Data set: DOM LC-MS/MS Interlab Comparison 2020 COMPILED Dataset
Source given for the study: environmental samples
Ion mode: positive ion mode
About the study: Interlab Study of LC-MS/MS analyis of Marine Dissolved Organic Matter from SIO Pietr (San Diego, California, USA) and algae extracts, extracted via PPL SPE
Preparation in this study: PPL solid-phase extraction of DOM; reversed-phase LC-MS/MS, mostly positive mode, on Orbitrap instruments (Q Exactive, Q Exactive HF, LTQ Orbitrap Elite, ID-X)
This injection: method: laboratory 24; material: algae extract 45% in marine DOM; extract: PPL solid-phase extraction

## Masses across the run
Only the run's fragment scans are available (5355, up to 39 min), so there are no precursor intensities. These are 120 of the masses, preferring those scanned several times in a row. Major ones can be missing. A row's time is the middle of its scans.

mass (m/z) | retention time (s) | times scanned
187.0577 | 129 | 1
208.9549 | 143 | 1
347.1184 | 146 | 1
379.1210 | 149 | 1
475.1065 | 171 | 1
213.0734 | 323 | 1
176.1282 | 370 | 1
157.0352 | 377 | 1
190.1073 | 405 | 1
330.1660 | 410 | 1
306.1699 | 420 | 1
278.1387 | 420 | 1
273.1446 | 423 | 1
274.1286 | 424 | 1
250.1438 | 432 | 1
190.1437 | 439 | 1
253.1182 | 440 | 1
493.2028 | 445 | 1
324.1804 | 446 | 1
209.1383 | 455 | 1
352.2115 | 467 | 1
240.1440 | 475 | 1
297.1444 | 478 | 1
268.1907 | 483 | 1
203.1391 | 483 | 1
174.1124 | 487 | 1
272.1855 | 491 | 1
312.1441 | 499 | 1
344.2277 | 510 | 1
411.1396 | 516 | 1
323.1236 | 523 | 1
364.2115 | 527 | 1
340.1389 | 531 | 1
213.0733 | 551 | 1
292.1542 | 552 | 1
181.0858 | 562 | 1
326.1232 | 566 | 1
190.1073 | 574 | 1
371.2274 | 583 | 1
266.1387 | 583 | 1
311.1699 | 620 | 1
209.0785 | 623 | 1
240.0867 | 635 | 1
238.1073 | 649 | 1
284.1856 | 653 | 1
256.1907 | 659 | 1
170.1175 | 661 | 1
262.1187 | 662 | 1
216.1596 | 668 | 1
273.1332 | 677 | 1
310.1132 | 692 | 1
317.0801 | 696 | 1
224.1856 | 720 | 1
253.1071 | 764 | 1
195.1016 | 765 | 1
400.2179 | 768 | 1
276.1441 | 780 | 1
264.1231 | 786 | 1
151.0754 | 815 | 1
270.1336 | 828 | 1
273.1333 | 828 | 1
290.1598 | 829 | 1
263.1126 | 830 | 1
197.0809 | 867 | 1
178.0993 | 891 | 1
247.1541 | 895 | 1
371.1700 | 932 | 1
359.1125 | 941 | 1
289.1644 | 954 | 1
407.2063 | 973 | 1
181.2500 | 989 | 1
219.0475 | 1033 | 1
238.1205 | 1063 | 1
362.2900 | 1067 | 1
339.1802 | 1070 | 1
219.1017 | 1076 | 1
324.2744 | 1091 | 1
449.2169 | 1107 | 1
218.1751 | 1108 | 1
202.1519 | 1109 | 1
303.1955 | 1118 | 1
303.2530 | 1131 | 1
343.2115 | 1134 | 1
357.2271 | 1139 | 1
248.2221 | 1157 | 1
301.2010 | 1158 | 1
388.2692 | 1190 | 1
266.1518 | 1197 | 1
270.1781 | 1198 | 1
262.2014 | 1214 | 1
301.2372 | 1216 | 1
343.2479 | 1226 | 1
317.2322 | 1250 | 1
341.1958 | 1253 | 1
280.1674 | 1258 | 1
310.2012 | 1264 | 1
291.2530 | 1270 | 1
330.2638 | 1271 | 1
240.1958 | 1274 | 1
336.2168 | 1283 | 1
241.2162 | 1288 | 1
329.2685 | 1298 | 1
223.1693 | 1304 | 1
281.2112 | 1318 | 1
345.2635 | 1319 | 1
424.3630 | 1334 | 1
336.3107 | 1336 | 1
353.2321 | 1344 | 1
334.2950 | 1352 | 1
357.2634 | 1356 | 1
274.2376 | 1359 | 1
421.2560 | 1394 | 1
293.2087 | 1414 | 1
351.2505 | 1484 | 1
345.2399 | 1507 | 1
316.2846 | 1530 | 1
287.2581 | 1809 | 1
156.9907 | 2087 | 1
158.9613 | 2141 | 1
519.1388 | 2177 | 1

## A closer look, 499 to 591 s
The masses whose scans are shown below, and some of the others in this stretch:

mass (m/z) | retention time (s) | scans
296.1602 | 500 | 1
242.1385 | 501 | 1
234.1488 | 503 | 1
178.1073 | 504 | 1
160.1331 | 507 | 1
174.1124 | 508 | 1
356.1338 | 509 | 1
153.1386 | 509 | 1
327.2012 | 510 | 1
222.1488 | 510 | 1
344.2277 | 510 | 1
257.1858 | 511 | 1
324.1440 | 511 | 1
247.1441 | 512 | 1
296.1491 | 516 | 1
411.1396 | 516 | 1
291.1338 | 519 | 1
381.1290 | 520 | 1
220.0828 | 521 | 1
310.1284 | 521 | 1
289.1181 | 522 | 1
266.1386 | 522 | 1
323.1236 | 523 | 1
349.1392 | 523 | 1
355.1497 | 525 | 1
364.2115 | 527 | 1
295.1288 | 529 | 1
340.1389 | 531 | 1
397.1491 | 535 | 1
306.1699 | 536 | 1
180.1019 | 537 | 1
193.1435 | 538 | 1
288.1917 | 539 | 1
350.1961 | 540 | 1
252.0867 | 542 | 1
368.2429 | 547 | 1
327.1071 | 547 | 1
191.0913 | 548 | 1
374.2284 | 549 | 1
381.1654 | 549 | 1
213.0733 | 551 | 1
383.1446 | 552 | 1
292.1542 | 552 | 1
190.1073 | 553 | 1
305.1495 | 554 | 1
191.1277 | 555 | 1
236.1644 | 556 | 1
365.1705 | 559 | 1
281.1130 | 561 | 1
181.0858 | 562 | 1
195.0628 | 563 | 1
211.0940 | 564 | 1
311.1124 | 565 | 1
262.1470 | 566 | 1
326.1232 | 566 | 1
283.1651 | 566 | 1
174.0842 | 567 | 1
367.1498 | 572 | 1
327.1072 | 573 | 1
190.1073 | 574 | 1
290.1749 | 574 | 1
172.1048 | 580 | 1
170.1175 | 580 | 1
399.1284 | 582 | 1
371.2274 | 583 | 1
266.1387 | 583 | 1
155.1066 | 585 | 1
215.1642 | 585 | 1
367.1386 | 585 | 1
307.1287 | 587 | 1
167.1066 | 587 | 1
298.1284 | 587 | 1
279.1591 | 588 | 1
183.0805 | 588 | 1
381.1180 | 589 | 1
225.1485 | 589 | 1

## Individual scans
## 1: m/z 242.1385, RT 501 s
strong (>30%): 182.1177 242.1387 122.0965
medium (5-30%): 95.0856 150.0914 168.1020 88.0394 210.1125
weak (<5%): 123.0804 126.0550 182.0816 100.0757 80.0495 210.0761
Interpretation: [M+H]+ of C12H19NO4; best candidate, uncertain: C=C(C)C1CNC(C(=O)OC)C1CC(=O)OC. Likely class: Carboxylic acids and derivatives.
Ranked candidates for C12H19NO4 [M+H]+:
  C=C(C)C1CNC(C(=O)OC)C1CC(=O)OC: 63%
  other: 37%
Peak formulas, by exact mass:
  242.1387: C12H20NO4+ (precursor)
  210.1125: C11H16NO3+ (CH4O lost)
  182.1177: C10H16NO2+ (C2H4O2 lost)
  168.1020: C9H14NO2+ (C3H6O2 lost)
  150.0914: C9H12NO+ (C3H8O3 lost)
  122.0965: C8H12N+
  95.0856: C7H11+
  88.0394: C3H6NO2+

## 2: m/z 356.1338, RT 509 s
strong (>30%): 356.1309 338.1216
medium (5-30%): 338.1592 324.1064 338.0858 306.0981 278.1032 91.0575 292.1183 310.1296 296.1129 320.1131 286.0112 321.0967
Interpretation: Losses from the precursor: 2 H2O to 320.1131, CH2O2 to 310.1296, C2H4O2 to 296.1129, CH2O2 + H2O to 292.1183. No confident formula. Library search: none.

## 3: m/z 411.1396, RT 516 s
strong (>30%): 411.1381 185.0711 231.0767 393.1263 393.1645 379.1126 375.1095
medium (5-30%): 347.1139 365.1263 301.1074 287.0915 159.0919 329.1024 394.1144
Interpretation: Losses from the precursor: NH3 to 394.1144, CH4O to 379.1126, C6H12O6 to 231.0767. By mass alone: 159.0919 C10H11N2+. No confident formula. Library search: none.

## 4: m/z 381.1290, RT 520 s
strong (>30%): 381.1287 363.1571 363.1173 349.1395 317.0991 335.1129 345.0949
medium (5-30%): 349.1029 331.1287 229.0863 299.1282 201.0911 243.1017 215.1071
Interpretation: Probably not a sample metabolite as such: calcium adduct ion, CaC17H27NO4S+.

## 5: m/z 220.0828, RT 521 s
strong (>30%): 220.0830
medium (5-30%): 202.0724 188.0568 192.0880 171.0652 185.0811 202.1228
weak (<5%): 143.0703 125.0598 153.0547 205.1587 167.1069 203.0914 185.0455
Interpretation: Likely formula C9H9N5O2 ([M+H]+, ion C9H10N5O2+).

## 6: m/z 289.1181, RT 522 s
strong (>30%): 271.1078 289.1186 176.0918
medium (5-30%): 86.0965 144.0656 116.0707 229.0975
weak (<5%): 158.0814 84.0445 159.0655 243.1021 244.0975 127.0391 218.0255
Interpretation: Best ion formula, uncertain: C15H17N2O4+. A better scan would help confirm this.
Peak formulas, by exact mass:
  289.1186: C15H17N2O4+ (precursor)
  271.1078: C15H15N2O3+ (H2O lost)
  229.0975: C13H13N2O2+ (C2H4O2 lost)
  144.0656: C6H10NO3+
  116.0707: C5H10NO2+
  86.0965: C5H12N+

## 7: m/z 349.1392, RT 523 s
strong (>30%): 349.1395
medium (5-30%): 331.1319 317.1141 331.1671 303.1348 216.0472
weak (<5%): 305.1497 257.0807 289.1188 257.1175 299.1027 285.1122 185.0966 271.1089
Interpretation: Ion formula C17H21N2O6+; adduct and structure open. A better scan would help confirm this.
Peak formulas, by exact mass:
  349.1395: C17H21N2O6+ (precursor)
  317.1141: C16H17N2O5+ (CH4O lost)
  305.1497: C16H21N2O4+ (CO2 lost)
  303.1348: C16H19N2O4+ (CH2O2 lost)
  299.1027: C16H15N2O4+
  289.1188: C15H17N2O4+ (C2H4O2 lost)
  271.1089: C15H15N2O3+ (C2H6O3 lost)
  257.1175: C16H17O3+ (CH4N2O3 lost)
  257.0807: C15H13O4+ (C2H8N2O2 lost)
  185.0966: C13H13O+

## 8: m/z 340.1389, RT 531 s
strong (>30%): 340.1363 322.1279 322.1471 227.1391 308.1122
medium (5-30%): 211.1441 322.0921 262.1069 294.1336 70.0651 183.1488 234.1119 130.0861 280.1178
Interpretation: Losses from the precursor: H2O to 322.1279, CH4O to 308.1122, CH2O2 to 294.1336, C2H4O2 to 280.1178. By mass alone: 130.0861 C6H12NO2+, 70.0651 C4H8N+. No confident formula. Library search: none.

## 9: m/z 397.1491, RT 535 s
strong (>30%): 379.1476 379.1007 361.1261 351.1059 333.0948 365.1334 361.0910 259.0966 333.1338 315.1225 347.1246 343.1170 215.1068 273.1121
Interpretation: Likely formula C19H24O9 ([M+H]+, ion C19H25O9+).
Peak formulas, by exact mass:
  343.1170: C19H19O6+ (3 H2O lost)
  333.1338: C18H21O6+ (CH2O2 + H2O lost)
  315.1225: C18H19O5+
  273.1121: C16H17O4+
  259.0966: C15H15O4+
  215.1068: C14H15O2+

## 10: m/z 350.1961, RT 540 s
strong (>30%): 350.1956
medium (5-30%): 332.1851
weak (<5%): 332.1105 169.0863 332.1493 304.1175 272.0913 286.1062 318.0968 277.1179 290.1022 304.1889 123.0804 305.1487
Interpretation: Best ion formula, uncertain: C19H28NO5+.

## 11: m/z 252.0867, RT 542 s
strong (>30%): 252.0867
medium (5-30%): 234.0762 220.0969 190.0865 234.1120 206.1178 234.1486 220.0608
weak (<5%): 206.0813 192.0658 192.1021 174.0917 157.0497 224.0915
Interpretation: Best ion formula, uncertain: C12H14NO5+. The call may need more than this one scan.
Ranked candidates for C12H13NO5 [M+H]+:
  Phenylacetylaspartic acid, O=C(O)CC(NC(=O)Cc1ccccc1)C(=O)O: 50%
  other: 50%
Peak formulas, by exact mass:
  252.0867: C12H14NO5+ (precursor)
  234.0762: C12H12NO4+ (H2O lost)
  224.0915: C11H14NO4+ (CO lost)
  220.0608: C11H10NO4+ (CH4O lost)
  206.0813: C11H12NO3+ (CH2O2 lost)
  192.0658: C10H10NO3+ (C2H4O2 lost)
  190.0865: C11H12NO2+ (CH2O3 lost)
  174.0917: C11H12NO+ (CH2O4 lost)
  157.0497: C7H9O4+ (C5H5NO lost)

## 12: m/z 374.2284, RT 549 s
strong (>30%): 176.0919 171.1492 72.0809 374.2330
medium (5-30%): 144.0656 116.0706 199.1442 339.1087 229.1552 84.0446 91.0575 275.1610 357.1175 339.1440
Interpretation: Best ion formula, uncertain: C17H32N3O6+. The call may need more than this one scan.
Peak formulas, by exact mass:
  374.2330: C17H32N3O6+ (precursor)
  275.1610: C12H23N2O5+ (C5H9NO lost)
  229.1552: C11H21N2O3+
  199.1442: C10H19N2O2+
  176.0919: C7H14NO4+
  171.1492: C9H19N2O+
  144.0656: C6H10NO3+
  116.0706: C5H10NO2+
  84.0446: C4H6NO+
  72.0809: C4H10N+

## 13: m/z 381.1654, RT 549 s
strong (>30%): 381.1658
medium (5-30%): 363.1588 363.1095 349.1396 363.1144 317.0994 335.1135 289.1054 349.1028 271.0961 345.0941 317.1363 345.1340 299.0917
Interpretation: Probably not a sample metabolite as such: calcium adduct ion, CaC18H31NO3S+.

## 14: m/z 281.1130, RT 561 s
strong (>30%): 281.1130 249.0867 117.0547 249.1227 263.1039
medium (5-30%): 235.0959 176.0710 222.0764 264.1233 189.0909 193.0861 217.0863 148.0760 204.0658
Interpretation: Likely formula C13H16N2O5 ([M+H]+, ion C13H17N2O5+).
Ranked candidates for C13H16N2O5 [M+H]+:
  NC(=O)CC(NC(Cc1ccccc1)C(=O)O)C(=O)O: 16%
  other: 84%
Peak formulas, by exact mass:
  281.1130: C13H17N2O5+ (precursor)
  249.0867: C12H13N2O4+ (CH4O lost)
  222.0764: C11H12NO4+ (C2H5NO lost)
  204.0658: C11H10NO3+ (C2H7NO2 lost)
  193.0861: C11H13O3+ (C2H4N2O2 lost)
  189.0909: C12H13O2+ (CH4N2O3 lost)
  176.0710: C10H10NO2+
  148.0760: C9H10NO+
  117.0547: C5H9O3+

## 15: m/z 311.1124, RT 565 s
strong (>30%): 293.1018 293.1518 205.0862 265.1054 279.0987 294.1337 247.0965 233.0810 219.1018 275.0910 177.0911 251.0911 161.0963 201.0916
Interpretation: Likely formula C15H18O7 ([M+H]+, ion C15H19O7+).
Peak formulas, by exact mass:
  293.1018: C15H17O6+ (H2O lost)
  275.0910: C15H15O5+ (2 H2O lost)
  251.0911: C13H15O5+ (C2H4O2 lost)
  247.0965: C14H15O4+ (CH2O2 + H2O lost)
  233.0810: C13H13O4+ (C2H6O3 lost)
  219.1018: C13H15O3+ (C2H4O4 lost)
  205.0862: C12H13O3+
  201.0916: C13H13O2+
  177.0911: C11H13O2+
  161.0963: C11H13O+

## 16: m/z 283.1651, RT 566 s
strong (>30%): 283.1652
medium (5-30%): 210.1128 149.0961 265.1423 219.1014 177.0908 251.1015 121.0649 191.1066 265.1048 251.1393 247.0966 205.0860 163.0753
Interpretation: Losses from the precursor: CH4O to 251.1393. By mass alone: 149.0961 C10H13O+, 121.0649 C8H9O+. No confident formula. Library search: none.

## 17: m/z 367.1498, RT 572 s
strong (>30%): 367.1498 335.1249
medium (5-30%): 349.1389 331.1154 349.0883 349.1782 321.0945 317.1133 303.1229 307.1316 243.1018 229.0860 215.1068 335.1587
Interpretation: Best ion formula, uncertain: C17H23N2O7+. Another ion of the same compound would help confirm this.
Peak formulas, by exact mass:
  367.1498: C17H23N2O7+ (precursor)
  349.1389: C17H21N2O6+ (H2O lost)
  335.1249: C16H19N2O6+ (CH4O lost)
  317.1133: C16H17N2O5+
  243.1018: C15H15O3+
  229.0860: C14H13O3+
  215.1068: C14H15O2+

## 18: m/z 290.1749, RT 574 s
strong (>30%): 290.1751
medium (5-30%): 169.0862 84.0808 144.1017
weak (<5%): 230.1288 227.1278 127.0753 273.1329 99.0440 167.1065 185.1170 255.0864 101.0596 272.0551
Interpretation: Best ion formula, uncertain: C17H24NO3+.
Peak formulas, by exact mass:
  290.1751: C17H24NO3+ (precursor)
  185.1170: C10H17O3+
  169.0862: C9H13O3+
  167.1065: C10H15O2+
  144.1017: C7H14NO2+
  127.0753: C7H11O2+
  101.0596: C5H9O2+
  99.0440: C5H7O2+
  84.0808: C5H10N+

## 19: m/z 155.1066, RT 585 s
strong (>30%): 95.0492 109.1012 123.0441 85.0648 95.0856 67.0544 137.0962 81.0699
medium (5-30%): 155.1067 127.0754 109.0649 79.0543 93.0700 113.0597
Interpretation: Likely formula C9H14O2 ([M+H]+, ion C9H15O2+).
Peak formulas, by exact mass:
  155.1067: C9H15O2+ (precursor)
  137.0962: C9H13O+ (H2O lost)
  127.0754: C7H11O2+ (C2H4 lost)
  113.0597: C6H9O2+ (C3H6 lost)
  109.1012: C8H13+ (CH2O2 lost)
  109.0649: C7H9O+ (C2H6O lost)
  95.0856: C7H11+ (C2H4O2 lost)
  95.0492: C6H7O+ (C3H8O lost)
  93.0700: C7H9+ (C2H6O2 lost)
  85.0648: C5H9O+ (C4H6O lost)
  81.0699: C6H9+ (C3H6O2 lost)
  79.0543: C6H7+ (C3H8O2 lost)
  67.0544: C5H7+ (C4H8O2 lost)

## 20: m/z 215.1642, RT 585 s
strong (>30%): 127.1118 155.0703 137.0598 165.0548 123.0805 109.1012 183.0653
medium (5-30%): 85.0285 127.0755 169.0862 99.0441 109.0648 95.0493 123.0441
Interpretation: Likely formula C12H22O3 ([M+H]+, ion C12H23O3+).

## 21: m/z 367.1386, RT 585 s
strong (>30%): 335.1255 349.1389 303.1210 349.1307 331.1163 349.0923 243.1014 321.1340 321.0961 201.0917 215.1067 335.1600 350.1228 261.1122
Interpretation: Likely formula C18H22O8 ([M+H]+, ion C18H23O8+).
Peak formulas, by exact mass:
  321.1340: C17H21O6+ (CH2O2 lost)
  261.1122: C15H17O4+
  243.1014: C15H15O3+
  215.1067: C14H15O2+
  201.0917: C13H13O2+

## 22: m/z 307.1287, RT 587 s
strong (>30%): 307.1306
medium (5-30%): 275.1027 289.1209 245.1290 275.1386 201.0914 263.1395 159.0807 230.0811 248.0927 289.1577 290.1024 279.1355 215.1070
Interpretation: Best ion formula, uncertain: C15H19N2O5+.
Peak formulas, by exact mass:
  307.1306: C15H19N2O5+ (precursor)
  290.1024: C15H16NO5+ (NH3 lost)
  275.1027: C14H15N2O4+ (CH4O lost)
  263.1395: C14H19N2O3+ (CO2 lost)
  248.0927: C13H14NO4+ (C2H5NO lost)
  245.1290: C14H17N2O2+ (CH2O3 lost)
  230.0811: C13H12NO3+ (C2H7NO2 lost)
  215.1070: C14H15O2+ (CH4N2O3 lost)
  201.0914: C13H13O2+
  159.0807: C11H11O+

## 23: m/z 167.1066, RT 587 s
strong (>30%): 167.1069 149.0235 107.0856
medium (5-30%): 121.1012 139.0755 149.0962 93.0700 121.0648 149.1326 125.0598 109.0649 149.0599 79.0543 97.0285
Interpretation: Likely formula C10H14O2 ([M+H]+, ion C10H15O2+).
Peak formulas, by exact mass:
  167.1069: C10H15O2+ (precursor)
  149.0962: C10H13O+ (H2O lost)
  139.0755: C8H11O2+ (C2H4 lost)
  125.0598: C7H9O2+ (C3H6 lost)
  121.1012: C9H13+ (CH2O2 lost)
  121.0648: C8H9O+ (C2H6O lost)
  109.0649: C7H9O+ (C3H6O lost)
  107.0856: C8H11+ (C2H4O2 lost)
  97.0285: C5H5O2+ (C5H10 lost)
  93.0700: C7H9+ (C3H6O2 lost)
  79.0543: C6H7+ (C4H8O2 lost)

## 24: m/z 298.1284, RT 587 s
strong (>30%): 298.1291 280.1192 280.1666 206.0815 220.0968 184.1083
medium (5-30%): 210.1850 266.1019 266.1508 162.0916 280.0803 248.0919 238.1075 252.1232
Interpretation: Likely formula C14H19NO6 ([M+H]+, ion C14H20NO6+).
Peak formulas, by exact mass:
  298.1291: C14H20NO6+ (precursor)
  266.1019: C13H16NO5+ (CH4O lost)
  252.1232: C13H18NO4+ (CH2O2 lost)
  248.0919: C13H14NO4+
  238.1075: C12H16NO4+ (C2H4O2 lost)
  220.0968: C12H14NO3+ (C2H6O3 lost)
  206.0815: C11H12NO3+ (C3H8O3 lost)
  162.0916: C10H12NO+

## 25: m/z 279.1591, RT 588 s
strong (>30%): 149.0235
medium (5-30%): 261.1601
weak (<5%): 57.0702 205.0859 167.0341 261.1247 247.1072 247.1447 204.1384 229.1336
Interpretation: Tentatively Dibutyl phthalate, CCCCOC(=O)c1ccccc1C(=O)OCCCC or a related isomer (C16H22O4, [M+H]+). Likely class: Benzene and substituted derivatives.
Peak formulas, by exact mass:
  149.0235: C8H5O3+
  57.0702: C4H9+

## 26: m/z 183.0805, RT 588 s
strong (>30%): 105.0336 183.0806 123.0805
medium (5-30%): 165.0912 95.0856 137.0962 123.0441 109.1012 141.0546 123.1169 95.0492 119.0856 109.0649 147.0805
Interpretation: Likely formula C13H10O ([M+H]+, ion C13H11O+).

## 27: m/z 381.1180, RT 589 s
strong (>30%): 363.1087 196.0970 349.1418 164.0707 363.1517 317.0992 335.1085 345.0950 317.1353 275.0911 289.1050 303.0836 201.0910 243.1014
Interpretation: Best ion formula, uncertain: C18H21O9+.
Peak formulas, by exact mass:
  363.1087: C18H19O8+ (H2O lost)
  275.0911: C15H15O5+
  243.1014: C15H15O3+
  201.0910: C13H13O2+

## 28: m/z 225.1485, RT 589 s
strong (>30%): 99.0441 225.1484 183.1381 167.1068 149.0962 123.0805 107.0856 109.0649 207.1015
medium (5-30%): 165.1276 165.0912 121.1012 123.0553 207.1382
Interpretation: Likely formula C13H20O3 ([M+H]+, ion C13H21O3+).
Peak formulas, by exact mass:
  225.1484: C13H21O3+ (precursor)
  207.1382: C13H19O2+ (H2O lost)
  183.1381: C11H19O2+ (C2H2O lost)
  167.1068: C10H15O2+ (C3H6O lost)
  165.1276: C11H17O+ (C2H4O2 lost)
  165.0912: C10H13O2+ (C3H8O lost)
  149.0962: C10H13O+ (C3H8O2 lost)
  123.0805: C8H11O+
  121.1012: C9H13+
  109.0649: C7H9O+
  107.0856: C8H11+
  99.0441: C5H7O2+

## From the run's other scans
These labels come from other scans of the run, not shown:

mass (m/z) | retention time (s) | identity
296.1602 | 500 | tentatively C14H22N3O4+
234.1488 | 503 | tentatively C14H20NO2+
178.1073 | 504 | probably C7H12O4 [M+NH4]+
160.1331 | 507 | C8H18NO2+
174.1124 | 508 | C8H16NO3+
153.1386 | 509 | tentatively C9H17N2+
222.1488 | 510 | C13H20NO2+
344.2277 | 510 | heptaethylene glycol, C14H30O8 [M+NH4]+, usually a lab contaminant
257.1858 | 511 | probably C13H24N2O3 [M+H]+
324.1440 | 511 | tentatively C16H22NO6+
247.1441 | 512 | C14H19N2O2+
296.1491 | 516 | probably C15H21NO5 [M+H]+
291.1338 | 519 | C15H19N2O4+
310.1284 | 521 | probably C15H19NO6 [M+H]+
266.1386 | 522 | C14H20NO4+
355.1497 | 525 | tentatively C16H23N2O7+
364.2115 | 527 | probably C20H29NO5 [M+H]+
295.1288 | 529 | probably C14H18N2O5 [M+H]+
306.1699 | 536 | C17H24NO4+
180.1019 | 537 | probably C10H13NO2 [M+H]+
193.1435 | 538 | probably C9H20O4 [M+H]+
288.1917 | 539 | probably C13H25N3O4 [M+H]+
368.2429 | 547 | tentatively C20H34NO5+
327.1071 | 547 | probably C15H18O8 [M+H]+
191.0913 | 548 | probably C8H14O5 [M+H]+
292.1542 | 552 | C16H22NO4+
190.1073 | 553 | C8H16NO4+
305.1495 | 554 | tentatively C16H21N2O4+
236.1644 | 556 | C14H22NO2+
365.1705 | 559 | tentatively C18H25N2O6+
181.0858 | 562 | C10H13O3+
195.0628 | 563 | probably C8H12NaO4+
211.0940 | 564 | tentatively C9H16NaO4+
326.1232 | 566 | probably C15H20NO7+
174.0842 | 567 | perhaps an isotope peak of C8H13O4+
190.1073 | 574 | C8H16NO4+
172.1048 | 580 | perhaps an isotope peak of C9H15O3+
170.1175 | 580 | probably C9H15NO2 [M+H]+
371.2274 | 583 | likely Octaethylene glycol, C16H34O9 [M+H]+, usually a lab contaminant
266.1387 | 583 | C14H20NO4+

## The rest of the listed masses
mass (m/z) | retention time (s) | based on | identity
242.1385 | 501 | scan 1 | tentatively C=C(C)C1CNC(C(=O)OC)C1CC(=O)OC, C12H19NO4 [M+H]+
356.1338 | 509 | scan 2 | not assigned
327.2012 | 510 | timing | probably [M+H]+ of the molecule that gives 344.2277 (heptaethylene glycol), usually a lab contaminant
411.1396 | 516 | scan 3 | not assigned
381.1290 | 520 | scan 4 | probably a calcium adduct ion
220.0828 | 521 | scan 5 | probably C9H9N5O2 [M+H]+
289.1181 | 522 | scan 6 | tentatively C15H17N2O4+
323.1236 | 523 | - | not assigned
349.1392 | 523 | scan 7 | probably C17H21N2O6+
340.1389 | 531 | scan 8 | not assigned
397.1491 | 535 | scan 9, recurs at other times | probably C19H24O9 [M+H]+ (perhaps background, or a peak's tail)
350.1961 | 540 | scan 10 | tentatively C19H28NO5+
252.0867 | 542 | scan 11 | tentatively C12H14NO5+
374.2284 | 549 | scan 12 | tentatively C17H32N3O6+
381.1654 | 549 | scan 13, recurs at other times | probably a calcium adduct ion (perhaps background, or a peak's tail)
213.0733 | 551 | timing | probably [M+Na]+ of the molecule that gives 191.0913 (C8H14O5)
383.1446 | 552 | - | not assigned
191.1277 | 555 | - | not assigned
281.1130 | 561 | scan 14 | probably C13H16N2O5 [M+H]+
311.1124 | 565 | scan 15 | probably C15H18O7 [M+H]+
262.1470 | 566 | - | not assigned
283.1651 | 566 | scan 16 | not assigned
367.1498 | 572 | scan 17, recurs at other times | tentatively C17H23N2O7+ (perhaps background, or a peak's tail)
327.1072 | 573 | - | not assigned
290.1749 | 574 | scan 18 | tentatively C17H24NO3+
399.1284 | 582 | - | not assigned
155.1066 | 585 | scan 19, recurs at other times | probably C9H14O2 [M+H]+ (perhaps background, or a peak's tail)
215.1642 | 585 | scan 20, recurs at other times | probably C12H22O3 [M+H]+ (perhaps background, or a peak's tail)
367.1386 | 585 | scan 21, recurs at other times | probably C18H22O8 [M+H]+ (perhaps background, or a peak's tail)
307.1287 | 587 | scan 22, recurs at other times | tentatively C15H19N2O5+ (perhaps background, or a peak's tail)
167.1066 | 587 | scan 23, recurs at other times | probably C10H14O2 [M+H]+ (perhaps background, or a peak's tail)
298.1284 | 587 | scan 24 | probably C14H19NO6 [M+H]+
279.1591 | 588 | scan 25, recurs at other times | tentatively Dibutyl phthalate or an isomer, C16H22O4 [M+H]+, usually a lab contaminant (perhaps background, or a peak's tail)
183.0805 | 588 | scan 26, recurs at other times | probably C13H10O [M+H]+ (perhaps background, or a peak's tail)
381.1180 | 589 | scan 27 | tentatively C18H21O9+
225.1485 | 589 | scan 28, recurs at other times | probably C13H20O3 [M+H]+ (perhaps background, or a peak's tail)

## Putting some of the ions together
- At 510 s, 2 masses probably come from one molecule, heptaethylene glycol (C14H30O8), usually a lab contaminant: 344.2277 [M+NH4]+ and 327.2012 [M+H]+.
- At 548 s, 2 masses probably come from one molecule, C8H14O5: 191.0913 [M+H]+ and 213.0733 [M+Na]+.